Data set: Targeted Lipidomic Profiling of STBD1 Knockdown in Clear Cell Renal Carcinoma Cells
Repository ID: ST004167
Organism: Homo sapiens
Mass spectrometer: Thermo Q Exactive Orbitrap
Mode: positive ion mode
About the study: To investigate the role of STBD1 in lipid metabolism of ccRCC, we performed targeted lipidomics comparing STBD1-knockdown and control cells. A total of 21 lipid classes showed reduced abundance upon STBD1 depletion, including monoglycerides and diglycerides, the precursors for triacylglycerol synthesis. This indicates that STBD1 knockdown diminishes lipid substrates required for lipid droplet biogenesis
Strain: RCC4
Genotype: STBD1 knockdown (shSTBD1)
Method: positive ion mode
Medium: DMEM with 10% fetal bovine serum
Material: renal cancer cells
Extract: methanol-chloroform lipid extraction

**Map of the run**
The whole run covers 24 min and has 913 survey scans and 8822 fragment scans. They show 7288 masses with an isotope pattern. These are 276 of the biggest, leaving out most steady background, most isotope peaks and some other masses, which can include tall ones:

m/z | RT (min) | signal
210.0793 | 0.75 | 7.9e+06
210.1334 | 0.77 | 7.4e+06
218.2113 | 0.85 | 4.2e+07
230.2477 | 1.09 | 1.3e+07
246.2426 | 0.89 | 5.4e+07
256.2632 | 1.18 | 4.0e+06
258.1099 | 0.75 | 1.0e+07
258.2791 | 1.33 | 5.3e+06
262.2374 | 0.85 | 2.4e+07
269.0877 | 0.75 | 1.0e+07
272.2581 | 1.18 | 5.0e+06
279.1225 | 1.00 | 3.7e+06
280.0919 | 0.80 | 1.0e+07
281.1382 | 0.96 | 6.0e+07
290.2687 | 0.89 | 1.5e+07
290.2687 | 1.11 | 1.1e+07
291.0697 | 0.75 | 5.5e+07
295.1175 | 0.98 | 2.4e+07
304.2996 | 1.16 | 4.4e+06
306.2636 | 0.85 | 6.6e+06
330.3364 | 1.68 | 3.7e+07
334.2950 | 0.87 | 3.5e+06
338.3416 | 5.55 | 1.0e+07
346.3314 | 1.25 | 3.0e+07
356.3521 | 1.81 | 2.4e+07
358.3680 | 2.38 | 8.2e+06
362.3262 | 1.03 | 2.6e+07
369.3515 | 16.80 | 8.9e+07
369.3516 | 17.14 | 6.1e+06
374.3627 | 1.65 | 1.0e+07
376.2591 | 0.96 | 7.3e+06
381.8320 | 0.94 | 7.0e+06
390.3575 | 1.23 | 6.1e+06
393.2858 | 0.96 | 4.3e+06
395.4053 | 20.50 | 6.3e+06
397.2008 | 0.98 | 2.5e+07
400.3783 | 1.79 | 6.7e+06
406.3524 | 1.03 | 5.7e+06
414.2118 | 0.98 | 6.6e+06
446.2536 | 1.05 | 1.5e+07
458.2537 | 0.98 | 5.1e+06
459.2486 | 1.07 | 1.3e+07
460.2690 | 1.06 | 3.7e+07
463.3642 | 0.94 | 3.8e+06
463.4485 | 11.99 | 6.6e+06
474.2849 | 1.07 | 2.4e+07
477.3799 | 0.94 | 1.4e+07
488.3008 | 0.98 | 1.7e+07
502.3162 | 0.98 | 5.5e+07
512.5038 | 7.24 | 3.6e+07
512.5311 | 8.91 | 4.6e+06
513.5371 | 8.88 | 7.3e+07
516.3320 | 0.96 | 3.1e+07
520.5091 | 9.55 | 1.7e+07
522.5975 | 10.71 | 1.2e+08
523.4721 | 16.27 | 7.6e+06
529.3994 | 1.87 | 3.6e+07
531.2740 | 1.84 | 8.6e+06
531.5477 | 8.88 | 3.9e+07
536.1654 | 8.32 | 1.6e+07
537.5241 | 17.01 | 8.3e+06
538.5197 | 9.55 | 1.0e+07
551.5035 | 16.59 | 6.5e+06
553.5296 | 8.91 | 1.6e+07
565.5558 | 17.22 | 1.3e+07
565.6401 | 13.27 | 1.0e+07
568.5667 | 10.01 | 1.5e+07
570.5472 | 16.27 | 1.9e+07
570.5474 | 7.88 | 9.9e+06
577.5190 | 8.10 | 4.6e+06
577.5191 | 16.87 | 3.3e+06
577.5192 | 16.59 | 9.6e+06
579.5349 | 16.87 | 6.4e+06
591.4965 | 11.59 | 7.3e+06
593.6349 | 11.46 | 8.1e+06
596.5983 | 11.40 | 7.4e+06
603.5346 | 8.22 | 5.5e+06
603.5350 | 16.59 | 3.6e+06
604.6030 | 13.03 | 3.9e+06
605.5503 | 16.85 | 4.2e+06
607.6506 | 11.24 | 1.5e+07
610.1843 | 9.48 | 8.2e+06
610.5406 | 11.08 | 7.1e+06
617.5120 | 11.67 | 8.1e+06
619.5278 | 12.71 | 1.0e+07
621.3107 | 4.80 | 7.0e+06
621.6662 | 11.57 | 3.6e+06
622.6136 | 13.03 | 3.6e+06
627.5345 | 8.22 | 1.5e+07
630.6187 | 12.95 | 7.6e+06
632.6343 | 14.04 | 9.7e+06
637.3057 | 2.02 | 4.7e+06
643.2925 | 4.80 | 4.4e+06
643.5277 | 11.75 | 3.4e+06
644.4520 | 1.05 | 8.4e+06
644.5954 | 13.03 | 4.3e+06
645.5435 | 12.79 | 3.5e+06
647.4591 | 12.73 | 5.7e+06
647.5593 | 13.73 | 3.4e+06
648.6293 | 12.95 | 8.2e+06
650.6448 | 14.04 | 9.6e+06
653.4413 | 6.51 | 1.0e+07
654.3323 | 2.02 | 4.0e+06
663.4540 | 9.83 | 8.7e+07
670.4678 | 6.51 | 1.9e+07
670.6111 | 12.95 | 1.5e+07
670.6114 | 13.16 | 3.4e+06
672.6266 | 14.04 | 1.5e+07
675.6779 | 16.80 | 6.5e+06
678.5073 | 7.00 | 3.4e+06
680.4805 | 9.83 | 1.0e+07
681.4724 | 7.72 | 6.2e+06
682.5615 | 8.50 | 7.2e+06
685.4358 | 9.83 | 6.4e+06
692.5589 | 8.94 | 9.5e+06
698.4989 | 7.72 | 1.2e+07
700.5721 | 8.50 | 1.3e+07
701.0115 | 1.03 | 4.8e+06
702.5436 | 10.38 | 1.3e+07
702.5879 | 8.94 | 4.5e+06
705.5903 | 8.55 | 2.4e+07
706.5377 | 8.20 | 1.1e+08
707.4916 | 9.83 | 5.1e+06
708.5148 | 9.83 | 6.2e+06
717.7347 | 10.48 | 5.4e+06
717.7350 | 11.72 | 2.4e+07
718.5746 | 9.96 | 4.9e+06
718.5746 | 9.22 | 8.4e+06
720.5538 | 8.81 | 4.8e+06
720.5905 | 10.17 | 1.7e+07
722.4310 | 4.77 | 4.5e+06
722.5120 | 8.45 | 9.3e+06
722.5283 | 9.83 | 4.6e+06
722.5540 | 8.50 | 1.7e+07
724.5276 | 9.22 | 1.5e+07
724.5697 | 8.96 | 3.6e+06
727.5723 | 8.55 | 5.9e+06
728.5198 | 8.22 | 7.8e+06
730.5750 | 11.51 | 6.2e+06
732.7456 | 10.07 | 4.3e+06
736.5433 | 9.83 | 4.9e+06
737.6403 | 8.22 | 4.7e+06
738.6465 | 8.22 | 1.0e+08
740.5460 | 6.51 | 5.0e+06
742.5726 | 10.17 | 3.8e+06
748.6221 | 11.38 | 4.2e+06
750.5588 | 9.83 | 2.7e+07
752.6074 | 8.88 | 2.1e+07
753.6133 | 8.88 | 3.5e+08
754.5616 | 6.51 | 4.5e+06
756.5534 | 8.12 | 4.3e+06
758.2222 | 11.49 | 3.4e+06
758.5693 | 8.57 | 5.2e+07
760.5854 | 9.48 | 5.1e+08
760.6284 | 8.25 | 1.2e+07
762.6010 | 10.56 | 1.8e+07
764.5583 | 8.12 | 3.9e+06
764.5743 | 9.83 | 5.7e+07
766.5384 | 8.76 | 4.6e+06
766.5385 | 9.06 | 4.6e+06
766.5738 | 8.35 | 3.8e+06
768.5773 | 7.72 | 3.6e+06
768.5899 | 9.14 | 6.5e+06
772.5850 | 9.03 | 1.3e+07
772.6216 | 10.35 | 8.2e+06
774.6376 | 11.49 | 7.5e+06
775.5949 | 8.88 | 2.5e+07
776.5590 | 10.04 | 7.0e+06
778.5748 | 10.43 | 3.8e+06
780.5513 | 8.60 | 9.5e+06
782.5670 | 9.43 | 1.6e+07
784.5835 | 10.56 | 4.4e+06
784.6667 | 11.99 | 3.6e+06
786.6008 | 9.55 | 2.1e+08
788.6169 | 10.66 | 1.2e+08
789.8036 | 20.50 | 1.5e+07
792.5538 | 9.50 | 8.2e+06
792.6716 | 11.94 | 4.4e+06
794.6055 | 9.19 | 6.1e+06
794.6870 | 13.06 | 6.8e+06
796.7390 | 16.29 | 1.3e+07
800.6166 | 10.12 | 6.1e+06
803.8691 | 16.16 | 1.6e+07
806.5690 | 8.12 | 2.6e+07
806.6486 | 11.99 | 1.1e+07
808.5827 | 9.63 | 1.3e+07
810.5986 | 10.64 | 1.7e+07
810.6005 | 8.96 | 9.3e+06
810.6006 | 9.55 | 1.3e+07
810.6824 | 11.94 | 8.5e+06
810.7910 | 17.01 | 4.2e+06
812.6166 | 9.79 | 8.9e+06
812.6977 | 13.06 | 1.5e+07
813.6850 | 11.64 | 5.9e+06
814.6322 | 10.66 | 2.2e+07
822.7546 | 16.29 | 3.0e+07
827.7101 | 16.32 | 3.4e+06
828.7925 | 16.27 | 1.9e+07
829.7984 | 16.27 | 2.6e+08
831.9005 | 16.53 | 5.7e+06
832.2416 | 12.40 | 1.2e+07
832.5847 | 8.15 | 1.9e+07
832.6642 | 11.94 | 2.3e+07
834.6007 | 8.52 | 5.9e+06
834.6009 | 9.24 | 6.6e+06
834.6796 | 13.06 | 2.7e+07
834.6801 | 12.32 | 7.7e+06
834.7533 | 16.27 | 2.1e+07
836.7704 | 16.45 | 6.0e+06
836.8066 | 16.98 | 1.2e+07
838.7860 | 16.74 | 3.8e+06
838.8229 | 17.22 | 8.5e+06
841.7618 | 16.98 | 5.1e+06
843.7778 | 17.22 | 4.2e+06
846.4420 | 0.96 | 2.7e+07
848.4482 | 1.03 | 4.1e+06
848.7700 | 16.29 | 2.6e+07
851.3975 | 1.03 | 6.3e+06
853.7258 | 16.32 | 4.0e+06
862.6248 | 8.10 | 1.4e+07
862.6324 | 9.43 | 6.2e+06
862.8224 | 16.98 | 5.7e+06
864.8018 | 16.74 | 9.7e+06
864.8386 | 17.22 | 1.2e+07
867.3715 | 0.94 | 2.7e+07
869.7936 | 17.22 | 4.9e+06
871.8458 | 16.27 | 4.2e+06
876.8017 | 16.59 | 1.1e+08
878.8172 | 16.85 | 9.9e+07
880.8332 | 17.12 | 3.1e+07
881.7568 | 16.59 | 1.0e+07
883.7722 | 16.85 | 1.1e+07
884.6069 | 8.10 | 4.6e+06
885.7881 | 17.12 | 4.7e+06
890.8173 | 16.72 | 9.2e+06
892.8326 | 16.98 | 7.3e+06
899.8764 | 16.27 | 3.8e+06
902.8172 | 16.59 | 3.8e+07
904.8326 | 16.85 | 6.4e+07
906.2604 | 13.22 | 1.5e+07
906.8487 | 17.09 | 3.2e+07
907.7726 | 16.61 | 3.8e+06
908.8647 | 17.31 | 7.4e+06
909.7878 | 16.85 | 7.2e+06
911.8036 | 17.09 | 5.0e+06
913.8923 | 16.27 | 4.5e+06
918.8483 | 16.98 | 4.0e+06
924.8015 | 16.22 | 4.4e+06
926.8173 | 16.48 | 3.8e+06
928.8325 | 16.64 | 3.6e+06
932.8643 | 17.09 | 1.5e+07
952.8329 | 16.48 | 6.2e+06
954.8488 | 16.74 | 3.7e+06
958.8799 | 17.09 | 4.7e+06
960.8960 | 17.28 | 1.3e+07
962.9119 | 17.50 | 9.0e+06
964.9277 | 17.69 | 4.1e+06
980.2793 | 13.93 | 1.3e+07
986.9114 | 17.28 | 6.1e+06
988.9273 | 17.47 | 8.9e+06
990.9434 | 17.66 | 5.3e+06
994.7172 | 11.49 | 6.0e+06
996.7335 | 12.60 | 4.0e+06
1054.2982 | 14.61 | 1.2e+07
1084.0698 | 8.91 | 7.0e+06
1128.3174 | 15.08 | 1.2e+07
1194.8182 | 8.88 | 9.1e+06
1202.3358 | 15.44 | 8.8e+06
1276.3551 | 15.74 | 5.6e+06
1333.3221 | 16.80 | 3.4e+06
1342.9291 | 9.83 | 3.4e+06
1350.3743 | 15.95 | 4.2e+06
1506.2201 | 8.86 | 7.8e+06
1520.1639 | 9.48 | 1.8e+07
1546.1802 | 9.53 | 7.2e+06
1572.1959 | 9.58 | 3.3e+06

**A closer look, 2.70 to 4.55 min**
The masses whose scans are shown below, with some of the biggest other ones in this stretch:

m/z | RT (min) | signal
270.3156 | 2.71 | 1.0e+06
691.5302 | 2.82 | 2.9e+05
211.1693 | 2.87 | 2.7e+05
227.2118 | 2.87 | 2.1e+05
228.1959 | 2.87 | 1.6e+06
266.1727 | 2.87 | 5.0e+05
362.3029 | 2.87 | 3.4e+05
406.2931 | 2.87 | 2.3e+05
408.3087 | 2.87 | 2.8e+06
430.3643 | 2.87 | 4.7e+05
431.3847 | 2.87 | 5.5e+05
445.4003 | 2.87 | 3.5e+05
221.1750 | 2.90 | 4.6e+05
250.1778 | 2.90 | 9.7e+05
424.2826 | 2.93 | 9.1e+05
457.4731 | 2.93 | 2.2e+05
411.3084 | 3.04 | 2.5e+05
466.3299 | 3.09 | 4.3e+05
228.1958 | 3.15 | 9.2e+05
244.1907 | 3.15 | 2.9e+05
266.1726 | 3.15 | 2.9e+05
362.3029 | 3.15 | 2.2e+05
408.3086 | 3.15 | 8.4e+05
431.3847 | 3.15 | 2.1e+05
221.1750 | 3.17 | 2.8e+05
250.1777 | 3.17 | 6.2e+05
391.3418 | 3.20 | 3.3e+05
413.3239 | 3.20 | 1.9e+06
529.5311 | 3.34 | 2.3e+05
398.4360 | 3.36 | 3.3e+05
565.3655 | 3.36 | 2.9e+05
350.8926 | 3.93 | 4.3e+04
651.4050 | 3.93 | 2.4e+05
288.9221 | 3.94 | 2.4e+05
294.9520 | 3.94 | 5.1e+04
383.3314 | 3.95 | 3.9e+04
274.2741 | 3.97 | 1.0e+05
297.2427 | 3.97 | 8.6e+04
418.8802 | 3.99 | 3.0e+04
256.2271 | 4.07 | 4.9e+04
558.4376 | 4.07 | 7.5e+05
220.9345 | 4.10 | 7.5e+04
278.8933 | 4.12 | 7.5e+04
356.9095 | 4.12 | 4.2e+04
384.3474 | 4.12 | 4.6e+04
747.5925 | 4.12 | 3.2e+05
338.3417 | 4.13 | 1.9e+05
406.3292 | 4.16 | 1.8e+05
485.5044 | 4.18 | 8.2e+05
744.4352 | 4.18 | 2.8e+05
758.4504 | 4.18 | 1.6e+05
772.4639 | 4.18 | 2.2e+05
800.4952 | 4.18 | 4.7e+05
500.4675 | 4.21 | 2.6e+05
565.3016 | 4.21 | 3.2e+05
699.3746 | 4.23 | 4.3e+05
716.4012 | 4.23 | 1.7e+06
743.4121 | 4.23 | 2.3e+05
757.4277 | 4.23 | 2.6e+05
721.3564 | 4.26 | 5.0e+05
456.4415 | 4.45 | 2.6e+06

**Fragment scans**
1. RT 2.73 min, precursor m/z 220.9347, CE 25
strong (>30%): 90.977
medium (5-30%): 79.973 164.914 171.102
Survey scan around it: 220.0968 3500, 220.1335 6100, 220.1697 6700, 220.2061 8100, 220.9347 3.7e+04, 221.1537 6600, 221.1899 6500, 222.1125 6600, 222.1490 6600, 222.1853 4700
Likely inorganic or metal-containing ion. Estimated probability 0.65.

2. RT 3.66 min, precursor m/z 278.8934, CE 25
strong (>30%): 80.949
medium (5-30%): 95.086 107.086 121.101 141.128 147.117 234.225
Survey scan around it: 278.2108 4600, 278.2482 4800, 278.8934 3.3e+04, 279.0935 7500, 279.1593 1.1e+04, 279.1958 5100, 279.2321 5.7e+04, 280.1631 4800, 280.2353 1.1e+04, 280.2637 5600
No confident match or formula. The spectrum may be mixed.

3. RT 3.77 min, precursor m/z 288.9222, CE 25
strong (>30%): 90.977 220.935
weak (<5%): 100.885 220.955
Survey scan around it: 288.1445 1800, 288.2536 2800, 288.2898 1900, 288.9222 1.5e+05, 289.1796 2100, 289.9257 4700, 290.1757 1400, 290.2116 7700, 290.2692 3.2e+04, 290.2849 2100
Likely inorganic or metal-containing ion. Estimated probability 0.65.

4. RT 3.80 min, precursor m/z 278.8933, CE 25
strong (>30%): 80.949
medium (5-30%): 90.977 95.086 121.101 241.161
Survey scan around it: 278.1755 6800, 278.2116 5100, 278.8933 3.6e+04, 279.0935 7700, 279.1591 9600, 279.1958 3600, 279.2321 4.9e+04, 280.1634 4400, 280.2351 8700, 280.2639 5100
Likely inorganic or metal-containing ion. A better scan would help confirm this. Estimated probability 0.78. The spectrum may be mixed.

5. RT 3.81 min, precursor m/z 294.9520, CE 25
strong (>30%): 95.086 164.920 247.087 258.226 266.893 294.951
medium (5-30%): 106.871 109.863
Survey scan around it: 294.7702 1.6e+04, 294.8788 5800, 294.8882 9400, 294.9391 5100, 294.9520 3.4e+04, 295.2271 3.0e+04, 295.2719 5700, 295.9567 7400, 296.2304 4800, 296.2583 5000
Likely inorganic or metal-containing ion. A better scan would help confirm this. Estimated probability 0.78. The spectrum may be mixed.

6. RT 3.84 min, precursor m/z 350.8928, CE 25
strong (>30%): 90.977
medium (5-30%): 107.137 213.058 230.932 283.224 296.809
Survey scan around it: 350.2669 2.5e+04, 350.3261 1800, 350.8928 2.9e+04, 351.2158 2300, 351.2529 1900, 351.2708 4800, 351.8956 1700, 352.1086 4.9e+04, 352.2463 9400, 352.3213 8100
Likely inorganic or metal-containing ion. A better scan would help confirm this. Estimated probability 0.78.

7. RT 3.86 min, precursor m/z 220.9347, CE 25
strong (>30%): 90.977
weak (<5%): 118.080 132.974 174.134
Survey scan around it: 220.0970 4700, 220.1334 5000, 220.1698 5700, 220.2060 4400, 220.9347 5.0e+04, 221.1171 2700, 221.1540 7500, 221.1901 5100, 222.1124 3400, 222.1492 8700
Likely inorganic or metal-containing ion. Estimated probability 0.65.

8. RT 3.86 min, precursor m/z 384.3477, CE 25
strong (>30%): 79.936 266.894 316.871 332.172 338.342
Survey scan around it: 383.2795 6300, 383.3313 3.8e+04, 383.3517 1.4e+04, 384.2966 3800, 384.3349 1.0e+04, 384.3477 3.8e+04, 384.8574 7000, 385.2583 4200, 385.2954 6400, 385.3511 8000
The ion is C23H46NO3+.

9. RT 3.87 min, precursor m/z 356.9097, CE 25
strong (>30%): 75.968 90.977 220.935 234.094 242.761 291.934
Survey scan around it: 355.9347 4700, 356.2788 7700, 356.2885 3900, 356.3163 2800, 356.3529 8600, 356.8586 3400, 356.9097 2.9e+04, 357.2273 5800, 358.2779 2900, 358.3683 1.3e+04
Likely inorganic or metal-containing ion. Estimated probability 0.65.

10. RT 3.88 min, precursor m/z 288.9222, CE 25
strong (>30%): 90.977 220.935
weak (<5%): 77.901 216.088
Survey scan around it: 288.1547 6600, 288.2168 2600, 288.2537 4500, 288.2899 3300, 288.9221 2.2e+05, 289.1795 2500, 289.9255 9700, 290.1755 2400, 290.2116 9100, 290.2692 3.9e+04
Likely inorganic or metal-containing ion. Estimated probability 0.65.

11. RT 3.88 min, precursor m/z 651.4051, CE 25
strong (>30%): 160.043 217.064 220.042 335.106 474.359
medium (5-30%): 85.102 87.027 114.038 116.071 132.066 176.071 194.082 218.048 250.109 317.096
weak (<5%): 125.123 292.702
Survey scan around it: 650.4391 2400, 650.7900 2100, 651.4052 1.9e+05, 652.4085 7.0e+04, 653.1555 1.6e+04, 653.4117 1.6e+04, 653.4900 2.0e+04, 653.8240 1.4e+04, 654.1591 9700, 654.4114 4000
By mass alone: 132.066 C5H10NO3+, 116.071 C5H10NO2+, 85.102 C6H13+.

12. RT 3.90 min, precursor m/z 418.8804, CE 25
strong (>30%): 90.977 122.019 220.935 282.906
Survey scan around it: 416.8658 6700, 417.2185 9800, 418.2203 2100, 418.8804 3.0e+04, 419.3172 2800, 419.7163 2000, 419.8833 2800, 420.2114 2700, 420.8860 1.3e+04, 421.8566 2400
Likely inorganic or metal-containing ion. Estimated probability 0.65.

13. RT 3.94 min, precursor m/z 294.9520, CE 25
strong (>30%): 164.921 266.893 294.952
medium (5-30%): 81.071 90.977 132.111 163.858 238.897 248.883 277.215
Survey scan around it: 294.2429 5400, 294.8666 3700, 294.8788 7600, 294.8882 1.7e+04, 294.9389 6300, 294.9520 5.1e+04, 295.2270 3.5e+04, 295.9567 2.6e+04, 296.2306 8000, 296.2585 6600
Likely inorganic or metal-containing ion. Estimated probability 0.80. The spectrum may be mixed.

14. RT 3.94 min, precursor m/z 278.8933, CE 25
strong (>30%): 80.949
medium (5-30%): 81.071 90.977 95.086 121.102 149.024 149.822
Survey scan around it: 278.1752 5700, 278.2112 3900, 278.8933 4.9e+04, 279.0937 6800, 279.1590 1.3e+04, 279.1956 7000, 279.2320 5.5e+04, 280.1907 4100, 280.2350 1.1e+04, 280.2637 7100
Likely inorganic or metal-containing ion. A better scan would help confirm this. Estimated probability 0.78. The spectrum may be mixed.

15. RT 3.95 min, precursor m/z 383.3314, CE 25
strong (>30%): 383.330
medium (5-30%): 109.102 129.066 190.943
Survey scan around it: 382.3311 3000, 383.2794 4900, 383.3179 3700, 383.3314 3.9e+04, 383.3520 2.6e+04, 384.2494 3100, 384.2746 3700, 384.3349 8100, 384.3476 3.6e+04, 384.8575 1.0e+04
Tentative composition C27H43O+. Estimated probability 0.51.
Peak assignments: 383.330 precursor | 109.102 C8H13+

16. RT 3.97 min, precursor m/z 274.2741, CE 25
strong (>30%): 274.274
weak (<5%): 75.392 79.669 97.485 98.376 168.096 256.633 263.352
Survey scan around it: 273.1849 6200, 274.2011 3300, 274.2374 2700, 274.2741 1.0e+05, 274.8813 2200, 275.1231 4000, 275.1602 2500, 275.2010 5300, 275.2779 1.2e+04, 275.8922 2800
The ion is C16H36NO2+. A better scan would help confirm this.

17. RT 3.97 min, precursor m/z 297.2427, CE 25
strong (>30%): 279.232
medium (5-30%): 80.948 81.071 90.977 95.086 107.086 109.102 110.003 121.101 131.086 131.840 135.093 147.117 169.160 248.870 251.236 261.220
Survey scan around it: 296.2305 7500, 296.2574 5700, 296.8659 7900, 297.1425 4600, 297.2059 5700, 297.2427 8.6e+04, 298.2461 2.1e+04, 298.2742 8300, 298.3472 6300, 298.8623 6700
The ion is C18H33O3+.

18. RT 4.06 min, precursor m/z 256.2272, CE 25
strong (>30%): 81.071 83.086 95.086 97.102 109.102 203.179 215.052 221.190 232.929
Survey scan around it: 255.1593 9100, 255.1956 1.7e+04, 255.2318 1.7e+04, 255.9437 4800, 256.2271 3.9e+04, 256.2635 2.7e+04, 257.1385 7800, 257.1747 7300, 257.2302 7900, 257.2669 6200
The ion is C15H30NO2+. Estimated probability 1.00.
Peak assignments: 221.190 C15H25O+ | 203.179 C15H23+ | 109.102 C8H13+ | 97.102 C7H13+ | 95.086 C7H11+ | 83.086 C6H11+ | 81.071 C6H9+
Structure candidates for C15H26O2 [M+NH4]+, most likely first: [(E)-dodec-5-enyl] prop-2-enoate, C=CC(=O)OCCCCC=CCCCCCC (0.18) | something else (0.82)

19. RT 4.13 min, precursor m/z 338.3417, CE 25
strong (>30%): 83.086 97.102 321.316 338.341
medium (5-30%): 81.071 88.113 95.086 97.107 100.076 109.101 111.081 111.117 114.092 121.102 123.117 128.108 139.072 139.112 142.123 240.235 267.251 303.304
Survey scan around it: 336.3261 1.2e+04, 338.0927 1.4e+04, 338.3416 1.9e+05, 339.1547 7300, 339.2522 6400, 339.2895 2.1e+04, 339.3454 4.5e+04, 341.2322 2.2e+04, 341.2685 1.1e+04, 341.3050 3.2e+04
Losses from the precursor: NH3 to 321.316. By mass alone: 142.123 C8H16NO+, 139.112 C9H15O+, 128.108 C7H14NO+, 121.102 C9H13+, 114.092 C6H12NO+, 111.117 C8H15+, 111.081 C7H11O+, 109.101 C8H13+, 97.102 C7H13+, 95.086 C7H11+, 88.113 C5H14N+, 83.086 C6H11+, 81.071 C6H9+.

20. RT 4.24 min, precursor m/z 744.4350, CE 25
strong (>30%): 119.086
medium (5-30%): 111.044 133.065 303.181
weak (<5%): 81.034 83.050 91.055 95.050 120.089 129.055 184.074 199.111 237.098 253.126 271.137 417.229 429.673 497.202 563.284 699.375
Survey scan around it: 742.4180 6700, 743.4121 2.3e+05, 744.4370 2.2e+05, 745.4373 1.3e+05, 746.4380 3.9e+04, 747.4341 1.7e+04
By mass alone: 119.086 C9H11+, 111.044 C6H7O2+.

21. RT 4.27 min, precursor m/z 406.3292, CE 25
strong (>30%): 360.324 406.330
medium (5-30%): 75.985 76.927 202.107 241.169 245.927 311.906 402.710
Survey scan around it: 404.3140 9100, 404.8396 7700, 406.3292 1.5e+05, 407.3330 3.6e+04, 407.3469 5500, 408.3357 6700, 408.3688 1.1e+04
Tentative composition C23H45NNaO3+. Estimated probability 0.62.
Peak assignments: 406.330 precursor | 360.324 C22H43NNaO+
Structure candidates for C23H45NO3 [M+Na]+, most likely first: Serinolamide A, CCCCCCCCCCCCCC=CCCC(=O)N(C)C(CO)COC (0.18) | something else (0.82)

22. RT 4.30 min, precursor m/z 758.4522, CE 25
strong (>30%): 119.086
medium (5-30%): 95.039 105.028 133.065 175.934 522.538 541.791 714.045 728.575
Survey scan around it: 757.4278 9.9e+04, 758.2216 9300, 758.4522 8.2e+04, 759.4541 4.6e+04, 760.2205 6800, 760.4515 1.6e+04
By mass alone: 133.065 C9H9O+, 119.086 C9H11+.

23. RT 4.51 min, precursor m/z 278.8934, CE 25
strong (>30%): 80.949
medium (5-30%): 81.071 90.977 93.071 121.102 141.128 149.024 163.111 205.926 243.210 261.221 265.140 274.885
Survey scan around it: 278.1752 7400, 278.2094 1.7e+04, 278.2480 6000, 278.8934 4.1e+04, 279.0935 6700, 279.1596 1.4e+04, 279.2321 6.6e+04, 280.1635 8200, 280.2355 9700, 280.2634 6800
Likely inorganic or metal-containing ion. A better scan would help confirm this. Estimated probability 0.78. The spectrum may be mixed.

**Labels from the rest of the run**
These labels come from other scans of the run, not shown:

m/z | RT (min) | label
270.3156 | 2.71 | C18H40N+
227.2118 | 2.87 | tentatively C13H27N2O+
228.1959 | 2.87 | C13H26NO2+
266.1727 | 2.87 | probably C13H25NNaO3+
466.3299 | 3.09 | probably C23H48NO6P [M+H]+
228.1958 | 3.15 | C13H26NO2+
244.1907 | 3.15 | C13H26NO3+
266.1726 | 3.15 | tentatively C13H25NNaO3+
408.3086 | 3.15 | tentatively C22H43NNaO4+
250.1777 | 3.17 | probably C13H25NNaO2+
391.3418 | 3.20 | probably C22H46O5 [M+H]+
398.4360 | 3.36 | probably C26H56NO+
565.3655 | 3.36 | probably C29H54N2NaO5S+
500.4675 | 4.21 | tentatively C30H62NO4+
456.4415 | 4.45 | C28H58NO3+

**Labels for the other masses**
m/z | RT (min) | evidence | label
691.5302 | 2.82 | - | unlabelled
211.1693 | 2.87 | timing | probably [M+H-NH3]+ of the molecule that gives 228.1959 (C13H25NO2)
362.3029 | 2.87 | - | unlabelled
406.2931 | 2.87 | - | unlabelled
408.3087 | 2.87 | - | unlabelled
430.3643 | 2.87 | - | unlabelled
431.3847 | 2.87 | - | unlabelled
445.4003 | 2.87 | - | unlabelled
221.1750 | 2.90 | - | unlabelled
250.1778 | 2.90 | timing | probably [M+Na]+ of the molecule that gives 228.1959 (C13H25NO2)
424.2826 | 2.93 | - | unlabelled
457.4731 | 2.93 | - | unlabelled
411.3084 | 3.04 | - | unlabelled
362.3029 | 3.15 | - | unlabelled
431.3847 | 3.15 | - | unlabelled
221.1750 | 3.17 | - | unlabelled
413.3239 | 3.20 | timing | probably [M+Na]+ of the molecule that gives 391.3418 (C22H46O5)
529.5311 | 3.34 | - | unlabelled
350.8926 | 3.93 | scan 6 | probably an inorganic or metal-containing ion
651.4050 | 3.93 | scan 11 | unlabelled
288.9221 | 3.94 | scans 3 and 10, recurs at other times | probably an inorganic or metal-containing ion (perhaps background, or a peak's tail)
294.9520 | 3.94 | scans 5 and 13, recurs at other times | probably an inorganic or metal-containing ion (perhaps background, or a peak's tail)
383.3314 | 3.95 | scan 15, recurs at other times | tentatively C27H43O+ (perhaps background, or a peak's tail)
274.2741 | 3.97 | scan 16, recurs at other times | probably C16H36NO2+ (perhaps background, or a peak's tail)
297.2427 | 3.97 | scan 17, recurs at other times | probably C18H33O3+ (perhaps background, or a peak's tail)
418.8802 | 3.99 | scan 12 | probably an inorganic or metal-containing ion
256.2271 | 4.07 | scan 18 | C15H30NO2+
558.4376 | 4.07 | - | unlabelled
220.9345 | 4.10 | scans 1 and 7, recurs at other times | probably an inorganic or metal-containing ion (perhaps background, or a peak's tail)
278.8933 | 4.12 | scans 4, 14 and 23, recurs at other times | probably an inorganic or metal-containing ion (perhaps background, or a peak's tail)
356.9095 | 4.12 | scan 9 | probably an inorganic or metal-containing ion
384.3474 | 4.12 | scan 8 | probably C23H46NO3+
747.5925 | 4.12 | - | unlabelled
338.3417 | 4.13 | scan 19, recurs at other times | unlabelled (perhaps background, or a peak's tail)
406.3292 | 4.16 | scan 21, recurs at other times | tentatively C23H45NNaO3+ (perhaps background, or a peak's tail)
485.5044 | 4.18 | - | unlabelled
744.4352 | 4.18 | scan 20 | unlabelled
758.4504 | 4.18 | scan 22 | unlabelled
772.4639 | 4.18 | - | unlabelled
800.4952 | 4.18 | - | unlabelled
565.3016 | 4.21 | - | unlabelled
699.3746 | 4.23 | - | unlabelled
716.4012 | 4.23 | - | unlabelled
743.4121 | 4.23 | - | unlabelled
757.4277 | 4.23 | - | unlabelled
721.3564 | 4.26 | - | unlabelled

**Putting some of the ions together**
- At 2.87 min, 3 masses probably come from one molecule, C13H25NO2: 228.1959 [M+H]+, 250.1778 [M+Na]+ and 211.1693 [M+H-NH3]+.
- At 3.20 min, 2 masses probably come from one molecule, C22H46O5: 391.3418 [M+H]+ and 413.3239 [M+Na]+.